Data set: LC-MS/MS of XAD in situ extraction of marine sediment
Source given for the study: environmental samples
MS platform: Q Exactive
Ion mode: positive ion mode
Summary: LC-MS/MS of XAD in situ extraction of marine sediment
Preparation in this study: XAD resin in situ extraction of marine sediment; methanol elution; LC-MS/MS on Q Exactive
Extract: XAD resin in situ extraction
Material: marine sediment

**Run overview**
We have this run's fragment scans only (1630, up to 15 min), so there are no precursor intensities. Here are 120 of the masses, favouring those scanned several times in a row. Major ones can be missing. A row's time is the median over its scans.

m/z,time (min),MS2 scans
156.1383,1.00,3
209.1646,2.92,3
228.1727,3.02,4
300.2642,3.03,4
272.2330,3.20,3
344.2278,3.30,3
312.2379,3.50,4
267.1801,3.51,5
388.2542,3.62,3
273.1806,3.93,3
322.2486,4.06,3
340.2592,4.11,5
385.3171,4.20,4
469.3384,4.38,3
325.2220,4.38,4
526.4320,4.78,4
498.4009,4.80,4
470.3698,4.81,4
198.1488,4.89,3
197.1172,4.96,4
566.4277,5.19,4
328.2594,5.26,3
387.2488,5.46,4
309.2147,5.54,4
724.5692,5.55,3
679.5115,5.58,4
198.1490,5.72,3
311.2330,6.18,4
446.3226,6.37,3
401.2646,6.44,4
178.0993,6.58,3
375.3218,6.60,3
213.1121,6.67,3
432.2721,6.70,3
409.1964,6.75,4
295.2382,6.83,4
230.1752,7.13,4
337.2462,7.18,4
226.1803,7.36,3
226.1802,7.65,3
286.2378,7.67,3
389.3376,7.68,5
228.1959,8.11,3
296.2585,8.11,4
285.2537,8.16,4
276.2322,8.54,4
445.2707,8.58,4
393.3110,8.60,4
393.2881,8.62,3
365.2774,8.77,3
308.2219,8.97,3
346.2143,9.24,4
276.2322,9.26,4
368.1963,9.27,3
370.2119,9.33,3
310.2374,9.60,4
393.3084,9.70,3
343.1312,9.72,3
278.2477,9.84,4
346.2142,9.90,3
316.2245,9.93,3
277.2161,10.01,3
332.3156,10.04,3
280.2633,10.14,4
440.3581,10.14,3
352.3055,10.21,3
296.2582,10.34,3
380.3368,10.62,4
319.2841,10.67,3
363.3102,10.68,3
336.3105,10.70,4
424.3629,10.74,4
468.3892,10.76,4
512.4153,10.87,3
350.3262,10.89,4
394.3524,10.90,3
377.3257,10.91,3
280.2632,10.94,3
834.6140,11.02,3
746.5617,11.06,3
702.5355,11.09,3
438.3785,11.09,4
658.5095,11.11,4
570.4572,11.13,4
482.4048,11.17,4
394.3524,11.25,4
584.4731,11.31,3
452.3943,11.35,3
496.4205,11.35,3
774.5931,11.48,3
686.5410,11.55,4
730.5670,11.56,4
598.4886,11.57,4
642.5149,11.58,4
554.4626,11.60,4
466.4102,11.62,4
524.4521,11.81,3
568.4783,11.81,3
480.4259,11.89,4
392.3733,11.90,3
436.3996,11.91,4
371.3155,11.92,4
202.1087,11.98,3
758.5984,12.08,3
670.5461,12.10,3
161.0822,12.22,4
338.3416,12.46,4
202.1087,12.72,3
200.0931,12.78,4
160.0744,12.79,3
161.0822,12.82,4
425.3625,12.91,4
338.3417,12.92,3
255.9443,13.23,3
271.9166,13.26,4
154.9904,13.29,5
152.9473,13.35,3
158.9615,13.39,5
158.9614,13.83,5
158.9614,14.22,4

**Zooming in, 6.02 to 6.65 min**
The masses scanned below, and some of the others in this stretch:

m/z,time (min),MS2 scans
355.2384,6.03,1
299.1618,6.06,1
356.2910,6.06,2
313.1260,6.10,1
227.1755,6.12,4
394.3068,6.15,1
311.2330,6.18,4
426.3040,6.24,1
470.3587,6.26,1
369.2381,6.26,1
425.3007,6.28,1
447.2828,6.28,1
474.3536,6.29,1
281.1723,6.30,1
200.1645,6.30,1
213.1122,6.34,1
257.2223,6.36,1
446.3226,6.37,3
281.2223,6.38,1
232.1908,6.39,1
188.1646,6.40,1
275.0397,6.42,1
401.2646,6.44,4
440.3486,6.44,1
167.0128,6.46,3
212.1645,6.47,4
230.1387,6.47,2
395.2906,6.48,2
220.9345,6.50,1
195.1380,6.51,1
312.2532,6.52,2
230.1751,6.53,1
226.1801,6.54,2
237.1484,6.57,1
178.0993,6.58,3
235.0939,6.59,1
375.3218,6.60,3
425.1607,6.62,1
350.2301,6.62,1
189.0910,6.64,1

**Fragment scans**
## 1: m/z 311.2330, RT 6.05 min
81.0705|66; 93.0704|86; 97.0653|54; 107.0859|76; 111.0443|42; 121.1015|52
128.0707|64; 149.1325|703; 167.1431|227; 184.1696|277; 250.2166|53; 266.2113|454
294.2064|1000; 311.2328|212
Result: Best ion formula, uncertain: C17H31N2O3+.
Annotated peaks:
  311.2328 C17H31N2O3+ (precursor)
  294.2064 C17H28NO3+ loss of NH3
  266.2113 C16H28NO2+ loss of CH3NO
  250.2166 C16H28NO+ loss of CH3NO2
  184.1696 C11H22NO+ loss of C6H9NO2
  167.1431 C11H19O+ loss of C6H12N2O2
  149.1325 C11H17+ loss of C6H14N2O3
  128.0707 C6H10NO2+ loss of C11H21NO
  121.1015 C9H13+ loss of C8H18N2O3
  111.0443 C6H7O2+
  107.0859 C8H11+
  97.0653 C6H9O+
  93.0704 C7H9+
  81.0705 C6H9+

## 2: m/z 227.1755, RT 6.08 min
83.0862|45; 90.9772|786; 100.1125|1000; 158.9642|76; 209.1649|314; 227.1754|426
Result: Ion C12H23N2O2+, likely [M+H]+ of C12H22N2O2; structure open.
Structure candidates for C12H22N2O2 [M+H]+, most likely first:
  1,8-diazacyclotetradecane-2,7-dione, O=C1CCCCC(=O)NCCCCCCN1: 37%
  none of these: 63%
Annotated peaks:
  227.1754 C12H23N2O2+ (precursor)
  209.1649 C12H21N2O+ loss of H2O
  100.1125 C6H14N+ loss of C6H9NO2
  83.0862 C6H11+ loss of C6H12N2O2

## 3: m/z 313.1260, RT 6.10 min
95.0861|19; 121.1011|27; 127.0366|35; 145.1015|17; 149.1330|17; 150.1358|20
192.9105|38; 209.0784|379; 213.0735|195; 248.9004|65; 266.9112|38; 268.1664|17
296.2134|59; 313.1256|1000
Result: [M+Na]+ of C13H22O7; best candidate, uncertain: COC(=O)CC(C)OC(=O)CC(C)OC(=O)CC(C)O.
Structure candidates for C13H22O7 [M+Na]+, most likely first:
  COC(=O)CC(C)OC(=O)CC(C)OC(=O)CC(C)O: 55%
  none of these: 45%
Annotated peaks:
  313.1256 C13H22NaO7+ (precursor)
  213.0735 C8H14NaO5+ loss of C5H8O2
  209.0784 C9H14NaO4+ loss of C4H8O3
  149.1330 C11H17+ loss of C2H5NaO7
  145.1015 C11H13+
  127.0366 C4H8NaO3+ loss of C9H14O4
  121.1011 C9H13+ loss of C4H9NaO7
  95.0861 C7H11+

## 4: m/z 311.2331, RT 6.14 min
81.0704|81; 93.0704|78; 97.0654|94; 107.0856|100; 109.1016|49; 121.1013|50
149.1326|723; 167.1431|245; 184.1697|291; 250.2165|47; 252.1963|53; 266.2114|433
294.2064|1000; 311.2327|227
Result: Best ion formula, uncertain: C17H31N2O3+.
Annotated peaks:
  311.2327 C17H31N2O3+ (precursor)
  294.2064 C17H28NO3+ loss of NH3
  266.2114 C16H28NO2+ loss of CH3NO
  252.1963 C15H26NO2+ loss of C2H5NO
  250.2165 C16H28NO+ loss of CH3NO2
  184.1697 C11H22NO+ loss of C6H9NO2
  167.1431 C11H19O+ loss of C6H12N2O2
  149.1326 C11H17+ loss of C6H14N2O3
  121.1013 C9H13+ loss of C8H18N2O3
  109.1016 C8H13+
  107.0856 C8H11+
  97.0654 C6H9O+
  93.0704 C7H9+
  81.0704 C6H9+

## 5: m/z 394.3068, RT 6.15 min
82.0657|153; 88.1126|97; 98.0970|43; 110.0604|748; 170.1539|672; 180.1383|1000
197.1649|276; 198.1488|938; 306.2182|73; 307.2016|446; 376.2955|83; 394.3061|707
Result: The ion is C22H40N3O3+.
Annotated peaks:
  394.3061 C22H40N3O3+ (precursor)
  376.2955 C22H38N3O2+ loss of H2O
  307.2016 C17H27N2O3+ loss of C5H13N
  306.2182 C17H28N3O2+ loss of C5H12O
  198.1488 C11H20NO2+ loss of C11H20N2O
  197.1649 C11H21N2O+ loss of C11H19NO2
  180.1383 C11H18NO+
  170.1539 C10H20NO+
  110.0604 C6H8NO+
  98.0970 C6H12N+
  88.1126 C5H14N+
  82.0657 C5H8N+

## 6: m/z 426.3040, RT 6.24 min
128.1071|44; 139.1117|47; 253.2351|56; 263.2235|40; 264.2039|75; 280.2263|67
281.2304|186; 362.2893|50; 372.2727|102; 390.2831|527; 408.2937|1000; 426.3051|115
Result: The ion is C23H41N2O5+. The selected precursor is its M+1 isotope peak.

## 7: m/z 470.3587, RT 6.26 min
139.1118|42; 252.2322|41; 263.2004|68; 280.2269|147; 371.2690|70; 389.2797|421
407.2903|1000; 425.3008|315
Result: Best ion formula, uncertain: C25H48N3O5+.
Annotated peaks:
  425.3008 C23H41N2O5+ loss of C2H7N
  407.2903 C23H39N2O4+
  389.2797 C23H37N2O3+
  371.2690 C23H35N2O2+
  280.2269 C17H30NO2+ loss of C8H18N2O3
  263.2004 C17H27O2+
  252.2322 C16H30NO+
  139.1118 C9H15O+

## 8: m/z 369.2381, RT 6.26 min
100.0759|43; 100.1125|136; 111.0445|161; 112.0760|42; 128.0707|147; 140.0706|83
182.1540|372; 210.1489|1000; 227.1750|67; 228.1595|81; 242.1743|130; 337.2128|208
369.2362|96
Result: The ion is C19H33N2O5+.
Annotated peaks:
  369.2362 C19H33N2O5+ (precursor)
  337.2128 C18H29N2O4+ loss of CH4O
  228.1595 C12H22NO3+ loss of C7H11NO2
  227.1750 C12H23N2O2+ loss of C7H10O3
  210.1489 C12H20NO2+ loss of C7H13NO3
  182.1540 C11H20NO+ loss of C8H13NO4
  140.0706 C7H10NO2+
  128.0707 C6H10NO2+
  112.0760 C6H10NO+
  111.0445 C6H7O2+
  100.1125 C6H14N+
  100.0759 C5H10NO+

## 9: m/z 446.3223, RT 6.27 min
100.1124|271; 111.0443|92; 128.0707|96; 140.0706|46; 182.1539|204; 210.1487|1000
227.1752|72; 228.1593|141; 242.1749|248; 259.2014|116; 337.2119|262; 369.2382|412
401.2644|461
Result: Precursor loses C2H7N to 401.2644. Small ions: 128.0707 C6H10NO2+, 111.0443 C6H7O2+, 100.1124 C6H14N+. Ranked ion formulas (unconfirmed): C22H44N3O6+, score 0.16.

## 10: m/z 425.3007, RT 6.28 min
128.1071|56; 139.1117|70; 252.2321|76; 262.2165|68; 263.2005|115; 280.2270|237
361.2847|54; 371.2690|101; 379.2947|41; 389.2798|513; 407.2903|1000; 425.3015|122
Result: The ion is C23H41N2O5+.
Annotated peaks:
  425.3015 C23H41N2O5+ (precursor)
  407.2903 C23H39N2O4+ loss of H2O
  389.2798 C23H37N2O3+ loss of 2 H2O
  371.2690 C23H35N2O2+ loss of 3 H2O
  361.2847 C22H37N2O2+ loss of CH2O2 + H2O
  280.2270 C17H30NO2+ loss of C6H11NO3
  263.2005 C17H27O2+ loss of C6H14N2O3
  262.2165 C17H28NO+ loss of C6H13NO4
  252.2321 C16H30NO+ loss of C7H11NO4
  139.1117 C9H15O+
  128.1071 C7H14NO+

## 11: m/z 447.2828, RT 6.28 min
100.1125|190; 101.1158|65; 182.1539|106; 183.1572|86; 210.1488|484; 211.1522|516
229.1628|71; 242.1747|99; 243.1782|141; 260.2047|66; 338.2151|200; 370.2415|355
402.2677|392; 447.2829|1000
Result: The ion is C23H40N2NaO5+. Another ion of the same compound would help confirm this.

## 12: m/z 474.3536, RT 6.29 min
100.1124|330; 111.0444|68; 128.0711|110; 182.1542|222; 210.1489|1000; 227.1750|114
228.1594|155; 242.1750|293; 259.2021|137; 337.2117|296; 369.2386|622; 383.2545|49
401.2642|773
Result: Small ions: 128.0711 C6H10NO2+, 111.0444 C6H7O2+, 100.1124 C6H14N+.

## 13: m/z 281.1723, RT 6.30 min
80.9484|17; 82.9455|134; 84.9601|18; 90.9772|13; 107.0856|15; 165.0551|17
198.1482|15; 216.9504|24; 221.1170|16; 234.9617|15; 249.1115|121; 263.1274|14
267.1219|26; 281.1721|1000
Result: No confident match or formula.

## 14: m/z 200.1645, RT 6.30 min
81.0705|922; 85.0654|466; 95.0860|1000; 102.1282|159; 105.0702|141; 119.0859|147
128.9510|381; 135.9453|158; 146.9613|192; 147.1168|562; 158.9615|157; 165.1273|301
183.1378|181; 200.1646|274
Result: The ion is C11H22NO2+.
Annotated peaks:
  200.1646 C11H22NO2+ (precursor)
  183.1378 C11H19O2+ loss of NH3
  165.1273 C11H17O+ loss of H2O + NH3
  147.1168 C11H15+ loss of 2 H2O + NH3
  119.0859 C9H11+
  105.0702 C8H9+
  102.1282 C6H16N+ loss of C5H6O2
  95.0860 C7H11+ loss of C4H11NO2
  85.0654 C5H9O+ loss of C6H13NO
  81.0705 C6H9+ loss of C5H13NO2

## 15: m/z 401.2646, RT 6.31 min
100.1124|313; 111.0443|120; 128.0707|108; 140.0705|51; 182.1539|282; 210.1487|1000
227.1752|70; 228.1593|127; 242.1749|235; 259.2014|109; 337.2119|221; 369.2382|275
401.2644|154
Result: The ion is C20H37N2O6+. Class: Fatty Acyls.
Annotated peaks:
  401.2644 C20H37N2O6+ (precursor)
  369.2382 C19H33N2O5+ loss of CH4O
  337.2119 C18H29N2O4+
  259.2014 C13H27N2O3+ loss of C7H10O3
  242.1749 C13H24NO3+ loss of C7H13NO3
  228.1593 C12H22NO3+ loss of C8H15NO3
  227.1752 C12H23N2O2+ loss of C8H14O4
  210.1487 C12H20NO2+ loss of C8H17NO4
  182.1539 C11H20NO+
  140.0705 C7H10NO2+
  128.0707 C6H10NO2+
  111.0443 C6H7O2+
  100.1124 C6H14N+

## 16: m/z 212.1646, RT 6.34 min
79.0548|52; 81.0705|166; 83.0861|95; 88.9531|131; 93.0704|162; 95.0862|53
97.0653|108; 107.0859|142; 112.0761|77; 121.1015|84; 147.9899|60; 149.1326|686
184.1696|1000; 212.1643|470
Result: The ion is C12H22NO2+.
Annotated peaks:
  212.1643 C12H22NO2+ (precursor)
  184.1696 C11H22NO+ loss of CO
  149.1326 C11H17+ loss of CH5NO2
  121.1015 C9H13+ loss of C3H9NO2
  112.0761 C6H10NO+ loss of C6H12O
  107.0859 C8H11+ loss of C4H11NO2
  97.0653 C6H9O+ loss of C6H13NO
  95.0862 C7H11+ loss of C5H11NO2
  93.0704 C7H9+ loss of C5H13NO2
  83.0861 C6H11+ loss of C6H11NO2
  81.0705 C6H9+ loss of C6H13NO2
  79.0548 C6H7+ loss of C6H15NO2

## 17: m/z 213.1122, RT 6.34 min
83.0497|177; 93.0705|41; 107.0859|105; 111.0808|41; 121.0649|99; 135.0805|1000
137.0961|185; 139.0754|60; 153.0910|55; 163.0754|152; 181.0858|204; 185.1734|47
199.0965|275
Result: The ion is C11H17O4+.
Annotated peaks:
  199.0965 C10H15O4+ loss of CH2
  181.0858 C10H13O3+ loss of CH4O
  163.0754 C10H11O2+
  153.0910 C9H13O2+ loss of C2H4O2
  139.0754 C8H11O2+ loss of C3H6O2
  137.0961 C9H13O+ loss of C2H4O3
  135.0805 C9H11O+ loss of C2H6O3
  121.0649 C8H9O+ loss of C3H8O3
  111.0808 C7H11O+ loss of C4H6O3
  107.0859 C8H11+ loss of C3H6O4
  93.0705 C7H9+ loss of C4H8O4
  83.0497 C5H7O+ loss of C6H10O3

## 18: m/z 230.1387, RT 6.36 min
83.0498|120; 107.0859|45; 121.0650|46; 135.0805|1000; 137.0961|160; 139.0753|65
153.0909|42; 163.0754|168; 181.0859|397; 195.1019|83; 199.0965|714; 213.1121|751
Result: The ion is C11H20NO4+.
Annotated peaks:
  213.1121 C11H17O4+ loss of NH3
  199.0965 C10H15O4+ loss of CH5N
  195.1019 C11H15O3+ loss of H2O + NH3
  181.0859 C10H13O3+
  163.0754 C10H11O2+
  153.0909 C9H13O2+ loss of C2H7NO2
  139.0753 C8H11O2+ loss of C3H9NO2
  137.0961 C9H13O+ loss of C2H7NO3
  135.0805 C9H11O+
  121.0650 C8H9O+
  107.0859 C8H11+ loss of C3H9NO4
  83.0498 C5H7O+ loss of C6H13NO3

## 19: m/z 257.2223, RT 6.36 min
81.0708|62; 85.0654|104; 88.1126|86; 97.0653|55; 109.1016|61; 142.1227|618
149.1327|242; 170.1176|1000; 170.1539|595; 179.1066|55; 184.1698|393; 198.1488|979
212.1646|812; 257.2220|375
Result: Ion C14H29N2O2+, likely [M+H]+ of C14H28N2O2; structure open.
Annotated peaks:
  257.2220 C14H29N2O2+ (precursor)
  212.1646 C12H22NO2+ loss of C2H7N
  198.1488 C11H20NO2+ loss of C3H9N
  184.1698 C11H22NO+ loss of C3H7NO
  170.1539 C10H20NO+ loss of C4H9NO
  170.1176 C9H16NO2+ loss of C5H13N
  149.1327 C11H17+
  142.1227 C8H16NO+ loss of C6H13NO
  109.1016 C8H13+ loss of C6H16N2O2
  97.0653 C6H9O+ loss of C8H20N2O
  88.1126 C5H14N+ loss of C9H15NO2
  85.0654 C5H9O+ loss of C9H20N2O
  81.0708 C6H9+ loss of C8H20N2O2

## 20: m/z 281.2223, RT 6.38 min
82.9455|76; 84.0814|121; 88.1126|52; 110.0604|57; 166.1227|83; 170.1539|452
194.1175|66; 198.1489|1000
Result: The ion is C16H29N2O2+.
Annotated peaks:
  198.1489 C11H20NO2+ loss of C5H9N
  194.1175 C11H16NO2+ loss of C5H13N
  170.1539 C10H20NO+ loss of C6H9NO
  166.1227 C10H16NO+ loss of C6H13NO
  110.0604 C6H8NO+ loss of C10H21NO
  88.1126 C5H14N+ loss of C11H15NO2
  84.0814 C5H10N+ loss of C11H19NO2

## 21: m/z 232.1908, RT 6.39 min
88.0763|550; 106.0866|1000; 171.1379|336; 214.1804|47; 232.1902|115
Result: [M+H]+ of C12H25NO3, probably N,N-bis(2-hydroxyethyl)octanamide, CCCCCCCC(=O)N(CCO)CCO. Class: Fatty Acyls.
Structure candidates for C12H25NO3 [M+H]+, most likely first:
  N,N-bis(2-hydroxyethyl)octanamide, CCCCCCCC(=O)N(CCO)CCO: 78%
  none of these: 22%
Annotated peaks:
  232.1902 C12H26NO3+ (precursor)
  214.1804 C12H24NO2+ loss of H2O
  171.1379 C10H19O2+ loss of C2H7NO
  106.0866 C4H12NO2+ loss of C8H14O
  88.0763 C4H10NO+ loss of C8H16O2

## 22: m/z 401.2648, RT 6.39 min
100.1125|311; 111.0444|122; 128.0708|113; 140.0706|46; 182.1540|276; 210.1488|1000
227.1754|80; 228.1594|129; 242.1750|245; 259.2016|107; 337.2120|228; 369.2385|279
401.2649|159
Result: The ion is C20H37N2O6+. Class: Fatty Acyls.
Annotated peaks:
  401.2649 C20H37N2O6+ (precursor)
  369.2385 C19H33N2O5+ loss of CH4O
  337.2120 C18H29N2O4+
  259.2016 C13H27N2O3+ loss of C7H10O3
  242.1750 C13H24NO3+ loss of C7H13NO3
  228.1594 C12H22NO3+ loss of C8H15NO3
  227.1754 C12H23N2O2+ loss of C8H14O4
  210.1488 C12H20NO2+ loss of C8H17NO4
  182.1540 C11H20NO+
  140.0706 C7H10NO2+
  128.0708 C6H10NO2+
  111.0444 C6H7O2+
  100.1125 C6H14N+

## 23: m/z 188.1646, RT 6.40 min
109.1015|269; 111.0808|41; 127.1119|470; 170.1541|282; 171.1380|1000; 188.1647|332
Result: [M+H]+ of C10H21NO2; best candidate, uncertain: NAE 8:0, CCCCCCCC(=O)NCCO.
Structure candidates for C10H21NO2 [M+H]+, most likely first:
  NAE 8:0, CCCCCCCC(=O)NCCO: 55%
  2-aminoethyl octanoate, CCCCCCCC(=O)OCCN (in silico): 3%
  none of these: 42%
Annotated peaks:
  188.1647 C10H22NO2+ (precursor)
  171.1380 C10H19O2+ loss of NH3
  170.1541 C10H20NO+ loss of H2O
  127.1119 C8H15O+ loss of C2H7NO
  111.0808 C7H11O+
  109.1015 C8H13+

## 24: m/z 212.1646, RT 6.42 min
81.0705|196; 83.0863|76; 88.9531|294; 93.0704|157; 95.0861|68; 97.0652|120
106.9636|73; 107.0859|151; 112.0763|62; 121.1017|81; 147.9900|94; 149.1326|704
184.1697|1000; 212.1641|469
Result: The ion is C12H22NO2+.
Annotated peaks:
  212.1641 C12H22NO2+ (precursor)
  184.1697 C11H22NO+ loss of CO
  149.1326 C11H17+ loss of CH5NO2
  121.1017 C9H13+ loss of C3H9NO2
  112.0763 C6H10NO+ loss of C6H12O
  107.0859 C8H11+ loss of C4H11NO2
  97.0652 C6H9O+ loss of C6H13NO
  95.0861 C7H11+ loss of C5H11NO2
  93.0704 C7H9+ loss of C5H13NO2
  83.0863 C6H11+ loss of C6H11NO2
  81.0705 C6H9+ loss of C6H13NO2

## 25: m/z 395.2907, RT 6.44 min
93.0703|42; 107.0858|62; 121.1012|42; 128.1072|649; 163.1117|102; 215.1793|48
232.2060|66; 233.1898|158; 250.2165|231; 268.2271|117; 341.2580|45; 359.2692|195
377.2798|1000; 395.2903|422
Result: The ion is C22H39N2O4+.
Annotated peaks:
  395.2903 C22H39N2O4+ (precursor)
  377.2798 C22H37N2O3+ loss of H2O
  359.2692 C22H35N2O2+ loss of 2 H2O
  268.2271 C16H30NO2+ loss of C6H9NO2
  250.2165 C16H28NO+ loss of C6H11NO3
  233.1898 C16H25O+ loss of C6H14N2O3
  232.2060 C16H26N+ loss of C6H13NO4
  215.1793 C16H23+ loss of C6H16N2O4
  163.1117 C11H15O+
  128.1072 C7H14NO+
  121.1012 C9H13+
  107.0858 C8H11+
  93.0703 C7H9+

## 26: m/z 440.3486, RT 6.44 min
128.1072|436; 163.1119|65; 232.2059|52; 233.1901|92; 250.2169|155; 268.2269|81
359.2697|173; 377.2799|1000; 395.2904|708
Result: Best ion formula, uncertain: C24H46N3O4+.
Annotated peaks:
  395.2904 C22H39N2O4+ loss of C2H7N
  377.2799 C22H37N2O3+
  359.2697 C22H35N2O2+
  268.2269 C16H30NO2+ loss of C8H16N2O2
  250.2169 C16H28NO+ loss of C8H18N2O3
  233.1901 C16H25O+
  232.2059 C16H26N+
  163.1119 C11H15O+
  128.1072 C7H14NO+

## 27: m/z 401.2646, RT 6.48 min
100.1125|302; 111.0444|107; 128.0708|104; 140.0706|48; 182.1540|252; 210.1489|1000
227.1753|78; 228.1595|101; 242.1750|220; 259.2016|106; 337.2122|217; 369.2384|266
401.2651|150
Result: Ion C20H37N2O6+, likely [M+H]+ of C20H36N2O6; structure open.
Structure candidates for C20H36N2O6 [M+H]+, most likely first:
  COC(=O)CCCCC(=O)NCCCCCCNC(=O)CCCCC(=O)OC: 24%
  O=C(O)CCCCCC(=O)NCCCCCCNC(=O)CCCCCC(=O)O: 3%
  none of these: 73%
Annotated peaks:
  401.2651 C20H37N2O6+ (precursor)
  369.2384 C19H33N2O5+ loss of CH4O
  337.2122 C18H29N2O4+
  259.2016 C13H27N2O3+ loss of C7H10O3
  242.1750 C13H24NO3+ loss of C7H13NO3
  228.1595 C12H22NO3+ loss of C8H15NO3
  227.1753 C12H23N2O2+ loss of C8H14O4
  210.1489 C12H20NO2+ loss of C8H17NO4
  182.1540 C11H20NO+
  140.0706 C7H10NO2+
  128.0708 C6H10NO2+
  111.0444 C6H7O2+
  100.1125 C6H14N+

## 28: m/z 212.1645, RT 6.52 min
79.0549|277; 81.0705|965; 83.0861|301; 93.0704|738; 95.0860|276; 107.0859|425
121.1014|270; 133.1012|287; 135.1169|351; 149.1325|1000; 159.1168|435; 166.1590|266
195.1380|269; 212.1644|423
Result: The ion is C12H22NO2+.
Annotated peaks:
  212.1644 C12H22NO2+ (precursor)
  195.1380 C12H19O2+ loss of NH3
  166.1590 C11H20N+ loss of CH2O2
  159.1168 C12H15+ loss of 2 H2O + NH3
  149.1325 C11H17+ loss of CH5NO2
  135.1169 C10H15+ loss of C2H7NO2
  133.1012 C10H13+
  121.1014 C9H13+ loss of C3H9NO2
  107.0859 C8H11+ loss of C4H11NO2
  95.0860 C7H11+ loss of C5H11NO2
  93.0704 C7H9+ loss of C5H13NO2
  83.0861 C6H11+ loss of C6H11NO2
  81.0705 C6H9+ loss of C6H13NO2
  79.0549 C6H7+ loss of C6H15NO2

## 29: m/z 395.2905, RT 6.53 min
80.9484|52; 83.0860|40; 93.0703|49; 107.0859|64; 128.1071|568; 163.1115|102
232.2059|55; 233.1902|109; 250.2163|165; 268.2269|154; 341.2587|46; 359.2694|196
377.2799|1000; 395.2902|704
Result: The ion is C22H39N2O4+.
Annotated peaks:
  395.2902 C22H39N2O4+ (precursor)
  377.2799 C22H37N2O3+ loss of H2O
  359.2694 C22H35N2O2+ loss of 2 H2O
  341.2587 C22H33N2O+ loss of 3 H2O
  268.2269 C16H30NO2+ loss of C6H9NO2
  250.2163 C16H28NO+ loss of C6H11NO3
  233.1902 C16H25O+ loss of C6H14N2O3
  232.2059 C16H26N+ loss of C6H13NO4
  163.1115 C11H15O+
  128.1071 C7H14NO+
  107.0859 C8H11+
  93.0703 C7H9+
  83.0860 C6H11+

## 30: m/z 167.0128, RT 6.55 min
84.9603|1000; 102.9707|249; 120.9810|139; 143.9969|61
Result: Reads as inorganic or metal-containing ion.

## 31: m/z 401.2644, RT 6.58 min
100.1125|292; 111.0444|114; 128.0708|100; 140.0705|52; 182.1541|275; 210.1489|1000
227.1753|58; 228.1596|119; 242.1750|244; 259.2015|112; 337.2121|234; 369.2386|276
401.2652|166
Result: Ion C20H37N2O6+, likely [M+H]+ of C20H36N2O6; structure open. Class: Fatty Acyls.
Structure candidates for C20H36N2O6 [M+H]+, most likely first:
  COC(=O)CCCCC(=O)NCCCCCCNC(=O)CCCCC(=O)OC: 24%
  O=C(O)CCCCCC(=O)NCCCCCCNC(=O)CCCCCC(=O)O: 3%
  none of these: 73%
Annotated peaks:
  401.2652 C20H37N2O6+ (precursor)
  369.2386 C19H33N2O5+ loss of CH4O
  337.2121 C18H29N2O4+
  259.2015 C13H27N2O3+ loss of C7H10O3
  242.1750 C13H24NO3+ loss of C7H13NO3
  228.1596 C12H22NO3+ loss of C8H15NO3
  227.1753 C12H23N2O2+ loss of C8H14O4
  210.1489 C12H20NO2+ loss of C8H17NO4
  182.1541 C11H20NO+
  140.0705 C7H10NO2+
  128.0708 C6H10NO2+
  111.0444 C6H7O2+
  100.1125 C6H14N+

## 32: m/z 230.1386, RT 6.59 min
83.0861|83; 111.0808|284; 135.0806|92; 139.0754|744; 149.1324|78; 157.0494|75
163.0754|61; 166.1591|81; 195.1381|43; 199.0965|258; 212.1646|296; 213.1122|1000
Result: Ion C11H20NO4+, likely [M+NH4]+ of C11H16O4; structure open.
Annotated peaks:
  213.1122 C11H17O4+ loss of NH3
  199.0965 C10H15O4+ loss of CH5N
  163.0754 C10H11O2+
  157.0494 C7H9O4+ loss of C4H11N
  139.0754 C8H11O2+ loss of C3H9NO2
  135.0806 C9H11O+
  111.0808 C7H11O+ loss of C4H9NO3
  83.0861 C6H11+ loss of C5H9NO4

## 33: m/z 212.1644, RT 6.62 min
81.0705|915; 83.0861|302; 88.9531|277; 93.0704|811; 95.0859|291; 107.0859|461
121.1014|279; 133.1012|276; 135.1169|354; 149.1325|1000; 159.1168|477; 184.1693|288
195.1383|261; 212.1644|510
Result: The ion is C12H22NO2+.
Annotated peaks:
  212.1644 C12H22NO2+ (precursor)
  195.1383 C12H19O2+ loss of NH3
  184.1693 C11H22NO+ loss of CO
  159.1168 C12H15+ loss of 2 H2O + NH3
  149.1325 C11H17+ loss of CH5NO2
  135.1169 C10H15+ loss of C2H7NO2
  133.1012 C10H13+
  121.1014 C9H13+ loss of C3H9NO2
  107.0859 C8H11+ loss of C4H11NO2
  95.0859 C7H11+ loss of C5H11NO2
  93.0704 C7H9+ loss of C5H13NO2
  83.0861 C6H11+ loss of C6H11NO2
  81.0705 C6H9+ loss of C6H13NO2

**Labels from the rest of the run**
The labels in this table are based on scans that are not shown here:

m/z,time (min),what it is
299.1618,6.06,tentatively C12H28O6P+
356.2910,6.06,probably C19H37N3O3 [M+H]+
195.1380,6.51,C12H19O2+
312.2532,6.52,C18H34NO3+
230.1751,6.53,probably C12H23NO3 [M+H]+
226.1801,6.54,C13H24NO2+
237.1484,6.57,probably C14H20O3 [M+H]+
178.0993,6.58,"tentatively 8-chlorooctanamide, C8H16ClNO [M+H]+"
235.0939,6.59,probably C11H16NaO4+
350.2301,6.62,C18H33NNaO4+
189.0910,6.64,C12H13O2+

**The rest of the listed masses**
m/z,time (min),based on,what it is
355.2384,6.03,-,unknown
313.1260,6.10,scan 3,"tentatively COC(=O)CC(C)OC(=O)CC(C)OC(=O)CC(C)O, C13H22O7 [M+Na]+"
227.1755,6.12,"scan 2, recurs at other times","probably C12H22N2O2 [M+H]+ (perhaps background, or a peak's tail)"
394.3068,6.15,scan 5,C22H40N3O3+
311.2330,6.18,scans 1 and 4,tentatively C17H31N2O3+
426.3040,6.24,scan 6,perhaps an isotope peak of C23H41N2O5+
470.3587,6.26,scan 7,tentatively C25H48N3O5+
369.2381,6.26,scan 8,C19H33N2O5+
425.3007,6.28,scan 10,C23H41N2O5+
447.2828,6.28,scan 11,probably C23H40N2NaO5+
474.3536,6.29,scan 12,unknown
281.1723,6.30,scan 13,unknown
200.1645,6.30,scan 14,C11H22NO2+
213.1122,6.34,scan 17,C11H17O4+
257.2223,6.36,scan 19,probably C14H28N2O2 [M+H]+
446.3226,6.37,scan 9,unknown
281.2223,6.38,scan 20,C16H29N2O2+
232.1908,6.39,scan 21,"likely N,N-bis(2-hydroxyethyl)octanamide, C12H25NO3 [M+H]+, usually a lab contaminant"
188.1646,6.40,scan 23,"tentatively NAE 8:0, C10H21NO2 [M+H]+"
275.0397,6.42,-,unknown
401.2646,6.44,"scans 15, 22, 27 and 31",probably C20H36N2O6 [M+H]+
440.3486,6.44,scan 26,tentatively C24H46N3O4+
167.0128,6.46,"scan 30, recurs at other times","probably an inorganic or metal-containing ion (perhaps background, or a peak's tail)"
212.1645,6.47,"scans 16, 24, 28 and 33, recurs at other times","C12H22NO2+ (perhaps background, or a peak's tail)"
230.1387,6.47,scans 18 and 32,probably C11H16O4 [M+NH4]+
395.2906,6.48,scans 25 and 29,C22H39N2O4+
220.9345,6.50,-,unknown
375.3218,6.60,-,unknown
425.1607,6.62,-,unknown